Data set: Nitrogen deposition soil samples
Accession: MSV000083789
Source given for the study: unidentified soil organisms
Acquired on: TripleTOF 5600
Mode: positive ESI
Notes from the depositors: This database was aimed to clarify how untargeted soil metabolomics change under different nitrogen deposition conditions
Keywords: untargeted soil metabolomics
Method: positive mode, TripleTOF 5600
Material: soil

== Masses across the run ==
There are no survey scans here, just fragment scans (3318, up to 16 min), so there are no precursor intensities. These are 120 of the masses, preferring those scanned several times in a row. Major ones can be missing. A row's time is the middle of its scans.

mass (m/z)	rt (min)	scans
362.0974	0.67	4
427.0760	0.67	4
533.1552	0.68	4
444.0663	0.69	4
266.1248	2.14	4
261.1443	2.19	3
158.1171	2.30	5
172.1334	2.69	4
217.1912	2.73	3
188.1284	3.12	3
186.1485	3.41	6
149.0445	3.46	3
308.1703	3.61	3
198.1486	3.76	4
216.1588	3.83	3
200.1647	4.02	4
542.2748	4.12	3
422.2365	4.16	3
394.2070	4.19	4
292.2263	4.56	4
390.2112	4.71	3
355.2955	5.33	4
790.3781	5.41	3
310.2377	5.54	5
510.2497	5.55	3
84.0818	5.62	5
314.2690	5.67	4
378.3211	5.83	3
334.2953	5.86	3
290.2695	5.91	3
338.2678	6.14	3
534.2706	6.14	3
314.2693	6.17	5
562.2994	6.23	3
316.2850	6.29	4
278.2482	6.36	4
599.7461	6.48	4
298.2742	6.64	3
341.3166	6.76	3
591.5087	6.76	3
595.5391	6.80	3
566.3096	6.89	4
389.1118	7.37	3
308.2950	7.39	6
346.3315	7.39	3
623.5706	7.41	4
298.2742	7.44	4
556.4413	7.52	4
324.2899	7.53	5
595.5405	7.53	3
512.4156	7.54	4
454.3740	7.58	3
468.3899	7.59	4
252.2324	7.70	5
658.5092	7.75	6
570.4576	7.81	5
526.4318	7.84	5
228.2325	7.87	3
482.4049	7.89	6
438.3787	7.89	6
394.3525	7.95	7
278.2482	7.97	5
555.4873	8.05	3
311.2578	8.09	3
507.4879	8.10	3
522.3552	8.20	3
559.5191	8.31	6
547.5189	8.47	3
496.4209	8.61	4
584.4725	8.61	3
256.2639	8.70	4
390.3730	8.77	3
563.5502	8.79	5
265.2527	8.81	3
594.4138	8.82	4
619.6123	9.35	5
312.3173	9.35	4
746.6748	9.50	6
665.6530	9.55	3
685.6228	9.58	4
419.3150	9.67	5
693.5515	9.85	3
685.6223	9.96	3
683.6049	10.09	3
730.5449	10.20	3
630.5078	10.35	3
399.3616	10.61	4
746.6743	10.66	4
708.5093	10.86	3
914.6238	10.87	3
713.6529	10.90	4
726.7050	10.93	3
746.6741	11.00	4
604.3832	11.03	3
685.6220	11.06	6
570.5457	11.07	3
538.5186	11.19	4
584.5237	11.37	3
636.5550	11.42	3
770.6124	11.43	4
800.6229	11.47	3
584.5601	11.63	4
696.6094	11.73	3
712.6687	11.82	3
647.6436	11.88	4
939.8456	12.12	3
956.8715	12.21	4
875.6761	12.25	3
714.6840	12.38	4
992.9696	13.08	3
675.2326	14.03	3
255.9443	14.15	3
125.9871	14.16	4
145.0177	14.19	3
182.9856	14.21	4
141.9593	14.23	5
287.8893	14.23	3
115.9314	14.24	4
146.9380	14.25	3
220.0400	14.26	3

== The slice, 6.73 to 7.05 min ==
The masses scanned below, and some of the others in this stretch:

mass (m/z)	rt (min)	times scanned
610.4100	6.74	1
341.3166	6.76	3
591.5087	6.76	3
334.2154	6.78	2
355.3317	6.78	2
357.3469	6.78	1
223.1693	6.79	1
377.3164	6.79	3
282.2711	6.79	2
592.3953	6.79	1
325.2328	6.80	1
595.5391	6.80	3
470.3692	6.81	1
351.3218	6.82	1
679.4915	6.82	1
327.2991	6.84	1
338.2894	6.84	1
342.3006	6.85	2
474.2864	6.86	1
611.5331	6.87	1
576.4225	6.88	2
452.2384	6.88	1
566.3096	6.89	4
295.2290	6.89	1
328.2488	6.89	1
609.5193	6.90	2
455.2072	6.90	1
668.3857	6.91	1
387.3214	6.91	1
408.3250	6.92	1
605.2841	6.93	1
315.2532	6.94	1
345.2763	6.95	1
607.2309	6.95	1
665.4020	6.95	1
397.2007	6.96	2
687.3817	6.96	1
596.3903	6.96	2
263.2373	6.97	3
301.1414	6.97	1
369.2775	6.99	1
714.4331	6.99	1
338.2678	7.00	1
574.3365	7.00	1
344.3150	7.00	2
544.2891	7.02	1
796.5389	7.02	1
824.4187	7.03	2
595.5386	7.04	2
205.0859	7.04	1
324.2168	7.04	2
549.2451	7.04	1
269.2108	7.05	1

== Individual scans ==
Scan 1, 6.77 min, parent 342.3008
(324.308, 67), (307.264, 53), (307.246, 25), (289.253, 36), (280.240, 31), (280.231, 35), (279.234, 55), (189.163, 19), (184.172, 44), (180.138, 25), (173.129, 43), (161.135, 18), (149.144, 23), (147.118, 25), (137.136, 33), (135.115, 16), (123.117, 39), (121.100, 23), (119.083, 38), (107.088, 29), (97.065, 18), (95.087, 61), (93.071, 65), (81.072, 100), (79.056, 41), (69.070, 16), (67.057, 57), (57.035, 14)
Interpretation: Neutral losses: H2O + NH3 to 307.264. Fragment formulas: 95.087 C7H11+, 93.071 C7H9+. Best ion formula, uncertain: C20H40NO3+. Much of the strong signal is not assigned to this ion.

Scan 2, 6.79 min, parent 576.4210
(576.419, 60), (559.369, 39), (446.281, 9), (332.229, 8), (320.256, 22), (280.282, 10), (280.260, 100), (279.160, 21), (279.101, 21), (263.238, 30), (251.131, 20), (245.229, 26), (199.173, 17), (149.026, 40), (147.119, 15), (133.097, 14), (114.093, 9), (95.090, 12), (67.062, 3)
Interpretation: Best ion formula, uncertain: C32H59NNaO6+. Another ion of the same compound would help confirm this. (p = 0.59)

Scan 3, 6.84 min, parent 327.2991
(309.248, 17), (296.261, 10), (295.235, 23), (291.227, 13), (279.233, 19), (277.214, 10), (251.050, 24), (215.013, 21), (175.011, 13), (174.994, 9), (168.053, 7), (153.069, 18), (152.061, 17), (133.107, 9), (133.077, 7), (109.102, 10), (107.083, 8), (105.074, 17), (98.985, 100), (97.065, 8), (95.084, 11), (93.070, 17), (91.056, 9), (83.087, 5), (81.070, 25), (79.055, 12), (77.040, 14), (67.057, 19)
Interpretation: Low-mass fragments fit 109.102 C8H13+, 83.087 C6H11+, 79.055 C6H7+, 77.040 C6H5+. No confident formula. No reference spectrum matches.

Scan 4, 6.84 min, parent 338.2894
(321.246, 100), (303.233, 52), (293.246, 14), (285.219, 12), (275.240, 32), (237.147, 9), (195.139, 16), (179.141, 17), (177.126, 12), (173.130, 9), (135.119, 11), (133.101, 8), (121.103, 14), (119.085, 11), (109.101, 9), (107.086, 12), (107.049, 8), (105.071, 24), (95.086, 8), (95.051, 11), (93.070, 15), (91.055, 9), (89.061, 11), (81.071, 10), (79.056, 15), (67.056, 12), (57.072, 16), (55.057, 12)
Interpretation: Best ion formula, uncertain: C17H40NO5+. The call may need more than this one scan. Much of the strong signal is not assigned to this ion.

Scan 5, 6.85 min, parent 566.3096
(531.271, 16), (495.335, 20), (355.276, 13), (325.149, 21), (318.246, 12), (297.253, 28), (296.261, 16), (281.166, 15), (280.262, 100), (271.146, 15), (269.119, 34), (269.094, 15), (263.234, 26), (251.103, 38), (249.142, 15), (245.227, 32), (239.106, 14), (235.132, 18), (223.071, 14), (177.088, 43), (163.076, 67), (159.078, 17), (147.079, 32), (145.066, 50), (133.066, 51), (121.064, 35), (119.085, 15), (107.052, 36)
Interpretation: Neutral losses: H2O + NH3 to 531.271. Candidate ion formulas, none certain: C28H49NNaO7S+ 0.10. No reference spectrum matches.

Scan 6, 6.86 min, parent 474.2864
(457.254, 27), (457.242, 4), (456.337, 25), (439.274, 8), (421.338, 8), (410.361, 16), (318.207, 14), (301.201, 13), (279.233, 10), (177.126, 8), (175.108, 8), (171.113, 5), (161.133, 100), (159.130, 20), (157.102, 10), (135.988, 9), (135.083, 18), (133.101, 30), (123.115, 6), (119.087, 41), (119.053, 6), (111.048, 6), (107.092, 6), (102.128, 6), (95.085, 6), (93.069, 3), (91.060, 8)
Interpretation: Fragment formulas: 161.133 C12H17+, 119.087 C9H11+. Best ion formula, uncertain: C27H40NO6+. (p = 0.60)

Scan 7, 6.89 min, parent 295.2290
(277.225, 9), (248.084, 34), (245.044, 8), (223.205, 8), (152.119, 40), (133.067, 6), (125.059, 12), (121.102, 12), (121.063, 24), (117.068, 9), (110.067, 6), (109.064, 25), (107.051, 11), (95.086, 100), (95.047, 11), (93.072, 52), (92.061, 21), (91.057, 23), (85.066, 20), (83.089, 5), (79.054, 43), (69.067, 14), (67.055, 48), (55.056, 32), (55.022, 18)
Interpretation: Ion formula C18H31O3+; adduct and structure open. This scan alone may not settle the call. (p = 0.91)

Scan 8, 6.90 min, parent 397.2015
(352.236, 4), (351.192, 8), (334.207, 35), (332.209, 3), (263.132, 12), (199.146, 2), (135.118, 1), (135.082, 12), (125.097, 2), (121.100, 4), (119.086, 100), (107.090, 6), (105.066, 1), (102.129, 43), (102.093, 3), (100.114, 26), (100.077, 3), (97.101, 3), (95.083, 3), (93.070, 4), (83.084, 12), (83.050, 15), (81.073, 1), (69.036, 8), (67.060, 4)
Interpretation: Best ion formula, uncertain: C24H29O5+. This scan alone may not settle the call.

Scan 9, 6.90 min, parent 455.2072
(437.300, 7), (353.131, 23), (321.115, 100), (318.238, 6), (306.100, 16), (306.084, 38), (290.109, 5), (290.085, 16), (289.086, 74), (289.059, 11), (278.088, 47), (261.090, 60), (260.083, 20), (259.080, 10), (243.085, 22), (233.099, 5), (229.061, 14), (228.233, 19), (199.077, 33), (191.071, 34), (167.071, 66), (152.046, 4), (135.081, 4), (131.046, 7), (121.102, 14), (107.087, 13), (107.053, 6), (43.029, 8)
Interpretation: Best ion formula, uncertain: C26H31O7+. This scan alone may not settle the call. (p = 0.78)

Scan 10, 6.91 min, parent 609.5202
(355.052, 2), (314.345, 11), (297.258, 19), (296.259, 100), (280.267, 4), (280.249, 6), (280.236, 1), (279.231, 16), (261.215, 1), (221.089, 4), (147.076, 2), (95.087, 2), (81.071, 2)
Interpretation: Candidate ion formulas, none certain: C36H69N2O5+ 0.46. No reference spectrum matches.

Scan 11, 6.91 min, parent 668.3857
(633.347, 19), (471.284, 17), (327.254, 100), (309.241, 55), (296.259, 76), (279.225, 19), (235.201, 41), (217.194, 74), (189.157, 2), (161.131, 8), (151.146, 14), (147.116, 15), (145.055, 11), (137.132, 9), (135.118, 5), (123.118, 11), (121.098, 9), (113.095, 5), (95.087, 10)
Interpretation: Neutral losses: H2O + NH3 to 633.347. Low-mass fragments fit 135.118 C10H15+, 123.118 C9H15+, 95.087 C7H11+. No confident formula. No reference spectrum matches.

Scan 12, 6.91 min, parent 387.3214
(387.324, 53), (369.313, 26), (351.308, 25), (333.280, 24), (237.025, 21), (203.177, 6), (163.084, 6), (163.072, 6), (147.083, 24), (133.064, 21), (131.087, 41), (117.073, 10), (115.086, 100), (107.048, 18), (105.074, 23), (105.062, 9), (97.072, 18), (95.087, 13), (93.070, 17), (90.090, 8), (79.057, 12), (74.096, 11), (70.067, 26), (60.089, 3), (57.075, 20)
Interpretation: Neutral losses: H2O to 369.313. C21H43N2O4+; most likely C21H42N2O4 as [M+H]+. No structure assigned. (p = 0.72)

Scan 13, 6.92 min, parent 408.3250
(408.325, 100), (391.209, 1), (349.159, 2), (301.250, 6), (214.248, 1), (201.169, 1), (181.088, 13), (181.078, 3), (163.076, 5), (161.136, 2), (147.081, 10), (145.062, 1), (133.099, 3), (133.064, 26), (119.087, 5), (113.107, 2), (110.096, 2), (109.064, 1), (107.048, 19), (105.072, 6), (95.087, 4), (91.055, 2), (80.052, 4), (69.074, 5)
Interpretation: Low-mass fragments fit 113.107 C6H13N2+, 95.087 C7H11+, 91.055 C7H7+. Candidate ion formulas, none certain: C21H47NO4P+ 0.38. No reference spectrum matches.

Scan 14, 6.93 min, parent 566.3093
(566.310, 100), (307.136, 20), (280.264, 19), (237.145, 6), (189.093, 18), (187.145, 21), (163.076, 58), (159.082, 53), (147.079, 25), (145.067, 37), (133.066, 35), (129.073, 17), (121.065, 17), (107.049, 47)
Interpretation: Candidate ion formulas, none certain: C28H49NNaO7S+ 0.19. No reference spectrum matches.

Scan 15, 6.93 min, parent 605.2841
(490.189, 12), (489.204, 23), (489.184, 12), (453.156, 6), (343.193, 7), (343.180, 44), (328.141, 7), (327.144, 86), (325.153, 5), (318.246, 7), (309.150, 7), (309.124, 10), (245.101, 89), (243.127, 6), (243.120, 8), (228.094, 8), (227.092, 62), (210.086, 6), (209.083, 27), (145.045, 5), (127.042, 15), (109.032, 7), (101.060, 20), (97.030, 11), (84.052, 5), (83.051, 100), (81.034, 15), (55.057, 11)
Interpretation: Low-mass fragments fit 97.030 C5H5O2+, 83.051 C5H7O+. No confident formula. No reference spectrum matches.

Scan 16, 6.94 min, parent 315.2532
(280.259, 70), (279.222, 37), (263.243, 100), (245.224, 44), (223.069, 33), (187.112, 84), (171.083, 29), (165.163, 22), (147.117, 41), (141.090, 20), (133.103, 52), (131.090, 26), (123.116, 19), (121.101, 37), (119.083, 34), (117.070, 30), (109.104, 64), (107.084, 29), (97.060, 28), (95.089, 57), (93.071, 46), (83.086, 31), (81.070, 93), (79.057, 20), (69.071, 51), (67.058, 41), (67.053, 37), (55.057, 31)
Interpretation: Fragment formulas: 147.117 C11H15+, 93.071 C7H9+, 81.070 C6H9+, 69.071 C5H9+. Ion formula C18H35O4+; adduct and structure open. Much of the strong signal is not assigned to this ion.

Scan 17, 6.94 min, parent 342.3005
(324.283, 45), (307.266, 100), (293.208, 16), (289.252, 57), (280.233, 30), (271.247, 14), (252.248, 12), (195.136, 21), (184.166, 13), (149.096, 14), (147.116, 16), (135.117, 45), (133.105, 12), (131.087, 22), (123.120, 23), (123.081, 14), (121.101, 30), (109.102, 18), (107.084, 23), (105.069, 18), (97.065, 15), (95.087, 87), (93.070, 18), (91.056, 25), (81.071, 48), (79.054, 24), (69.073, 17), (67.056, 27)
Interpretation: Ion formula C20H40NO3+; adduct and structure open. This scan alone may not settle the call. (p = 0.91)

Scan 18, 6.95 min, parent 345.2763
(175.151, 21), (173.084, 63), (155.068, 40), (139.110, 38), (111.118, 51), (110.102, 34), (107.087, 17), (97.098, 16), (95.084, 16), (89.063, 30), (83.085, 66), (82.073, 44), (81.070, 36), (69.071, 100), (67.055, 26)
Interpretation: Best ion formula, uncertain: C18H37N2O4+. Another ion of the same compound would help confirm this.

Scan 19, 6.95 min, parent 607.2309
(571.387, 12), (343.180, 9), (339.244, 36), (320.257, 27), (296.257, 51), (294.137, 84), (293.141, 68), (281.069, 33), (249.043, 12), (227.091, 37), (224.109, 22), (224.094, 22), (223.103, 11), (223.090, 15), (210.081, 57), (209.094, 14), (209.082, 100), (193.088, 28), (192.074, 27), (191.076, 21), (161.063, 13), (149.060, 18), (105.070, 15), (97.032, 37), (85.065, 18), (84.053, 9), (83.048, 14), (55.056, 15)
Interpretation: Low-mass fragments fit 105.070 C8H9+, 55.056 C4H7+. No confident formula. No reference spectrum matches.

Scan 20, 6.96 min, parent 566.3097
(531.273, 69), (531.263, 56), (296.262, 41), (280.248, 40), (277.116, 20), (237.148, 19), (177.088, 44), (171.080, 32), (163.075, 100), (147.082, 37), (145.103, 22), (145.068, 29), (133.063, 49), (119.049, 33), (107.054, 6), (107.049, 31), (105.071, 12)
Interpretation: Neutral losses: H2O + NH3 to 531.273. Low-mass fragments fit 105.071 C8H9+. No confident formula. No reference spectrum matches.

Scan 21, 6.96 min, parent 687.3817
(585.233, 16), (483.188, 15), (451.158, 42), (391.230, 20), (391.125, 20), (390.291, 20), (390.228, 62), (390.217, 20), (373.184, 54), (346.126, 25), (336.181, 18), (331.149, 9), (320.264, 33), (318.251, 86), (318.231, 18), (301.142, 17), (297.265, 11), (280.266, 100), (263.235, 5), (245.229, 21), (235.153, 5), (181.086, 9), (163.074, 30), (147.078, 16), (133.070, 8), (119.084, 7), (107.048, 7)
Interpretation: C40H56NaO8+; most likely C40H56O8 as [M+Na]+. No structure assigned. (p = 0.89) Likely class: Prenol lipids. Another ion of the same compound would help confirm this.

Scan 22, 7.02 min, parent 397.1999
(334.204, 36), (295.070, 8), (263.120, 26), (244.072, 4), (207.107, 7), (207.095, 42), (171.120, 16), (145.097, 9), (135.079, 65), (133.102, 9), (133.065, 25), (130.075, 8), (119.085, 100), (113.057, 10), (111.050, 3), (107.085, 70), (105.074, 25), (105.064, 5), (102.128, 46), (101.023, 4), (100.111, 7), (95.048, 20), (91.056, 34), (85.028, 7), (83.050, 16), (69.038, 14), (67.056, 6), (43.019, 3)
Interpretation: Best ion formula, uncertain: C24H29O5+. This scan alone may not settle the call.

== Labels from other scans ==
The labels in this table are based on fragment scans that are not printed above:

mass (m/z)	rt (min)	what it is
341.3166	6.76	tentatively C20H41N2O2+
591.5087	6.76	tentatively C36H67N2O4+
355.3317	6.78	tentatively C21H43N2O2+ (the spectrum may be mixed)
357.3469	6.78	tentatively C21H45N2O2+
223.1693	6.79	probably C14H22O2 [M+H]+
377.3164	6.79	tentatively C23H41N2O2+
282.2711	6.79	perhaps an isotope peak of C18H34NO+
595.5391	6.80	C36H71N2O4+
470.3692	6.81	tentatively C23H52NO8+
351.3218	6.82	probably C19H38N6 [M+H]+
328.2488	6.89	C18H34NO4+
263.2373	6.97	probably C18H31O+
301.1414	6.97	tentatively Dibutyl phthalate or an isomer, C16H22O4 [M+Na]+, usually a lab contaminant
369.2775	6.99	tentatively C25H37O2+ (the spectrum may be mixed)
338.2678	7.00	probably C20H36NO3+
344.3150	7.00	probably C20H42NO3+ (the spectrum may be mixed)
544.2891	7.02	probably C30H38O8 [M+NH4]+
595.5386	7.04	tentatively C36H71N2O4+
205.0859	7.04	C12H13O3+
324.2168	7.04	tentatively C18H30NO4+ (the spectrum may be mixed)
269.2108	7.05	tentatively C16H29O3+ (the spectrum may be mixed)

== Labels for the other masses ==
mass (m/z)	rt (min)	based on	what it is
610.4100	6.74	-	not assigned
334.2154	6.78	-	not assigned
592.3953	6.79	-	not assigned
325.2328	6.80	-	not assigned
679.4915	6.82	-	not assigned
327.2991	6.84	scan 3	not assigned
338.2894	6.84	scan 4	tentatively C17H40NO5+ (the spectrum may be mixed)
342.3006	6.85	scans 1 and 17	tentatively C20H40NO3+ (the spectrum may be mixed)
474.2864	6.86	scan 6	tentatively C27H40NO6+
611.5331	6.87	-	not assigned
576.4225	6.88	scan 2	tentatively C32H59NNaO6+
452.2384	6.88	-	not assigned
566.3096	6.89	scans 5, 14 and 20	not assigned
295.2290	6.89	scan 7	probably C18H31O3+
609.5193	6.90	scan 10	not assigned
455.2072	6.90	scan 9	tentatively C26H31O7+
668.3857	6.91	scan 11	not assigned
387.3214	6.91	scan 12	probably C21H42N2O4 [M+H]+
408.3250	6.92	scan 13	not assigned
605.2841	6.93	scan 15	not assigned
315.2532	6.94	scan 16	probably C18H35O4+ (the spectrum may be mixed)
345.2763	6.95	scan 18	tentatively C18H37N2O4+
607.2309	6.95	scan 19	not assigned
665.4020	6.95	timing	probably [M+H]+ of the molecule that gives 687.3817 (C40H56O8)
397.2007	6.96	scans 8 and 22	tentatively C24H29O5+
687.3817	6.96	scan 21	probably C40H56O8 [M+Na]+
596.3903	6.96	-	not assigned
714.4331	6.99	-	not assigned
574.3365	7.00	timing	probably [2M+NH4]+ of the molecule that gives 301.1414 (tentatively Dibutyl phthalate or an isomer), usually a lab contaminant
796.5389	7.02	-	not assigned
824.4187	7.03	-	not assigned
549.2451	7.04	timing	probably [M+Na]+ of the molecule that gives 544.2891 (C30H38O8)

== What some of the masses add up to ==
- At 6.96 min, 2 masses probably come from one molecule, C40H56O8: 687.3817 [M+Na]+ and 665.4020 [M+H]+.
- At 6.97 min, 2 masses probably come from one molecule, tentatively Dibutyl phthalate or an isomer (C16H22O4), usually a lab contaminant: 301.1414 [M+Na]+ and 574.3365 [2M+NH4]+.
- At 7.02 min, 2 masses probably come from one molecule, C30H38O8: 544.2891 [M+NH4]+ and 549.2451 [M+Na]+.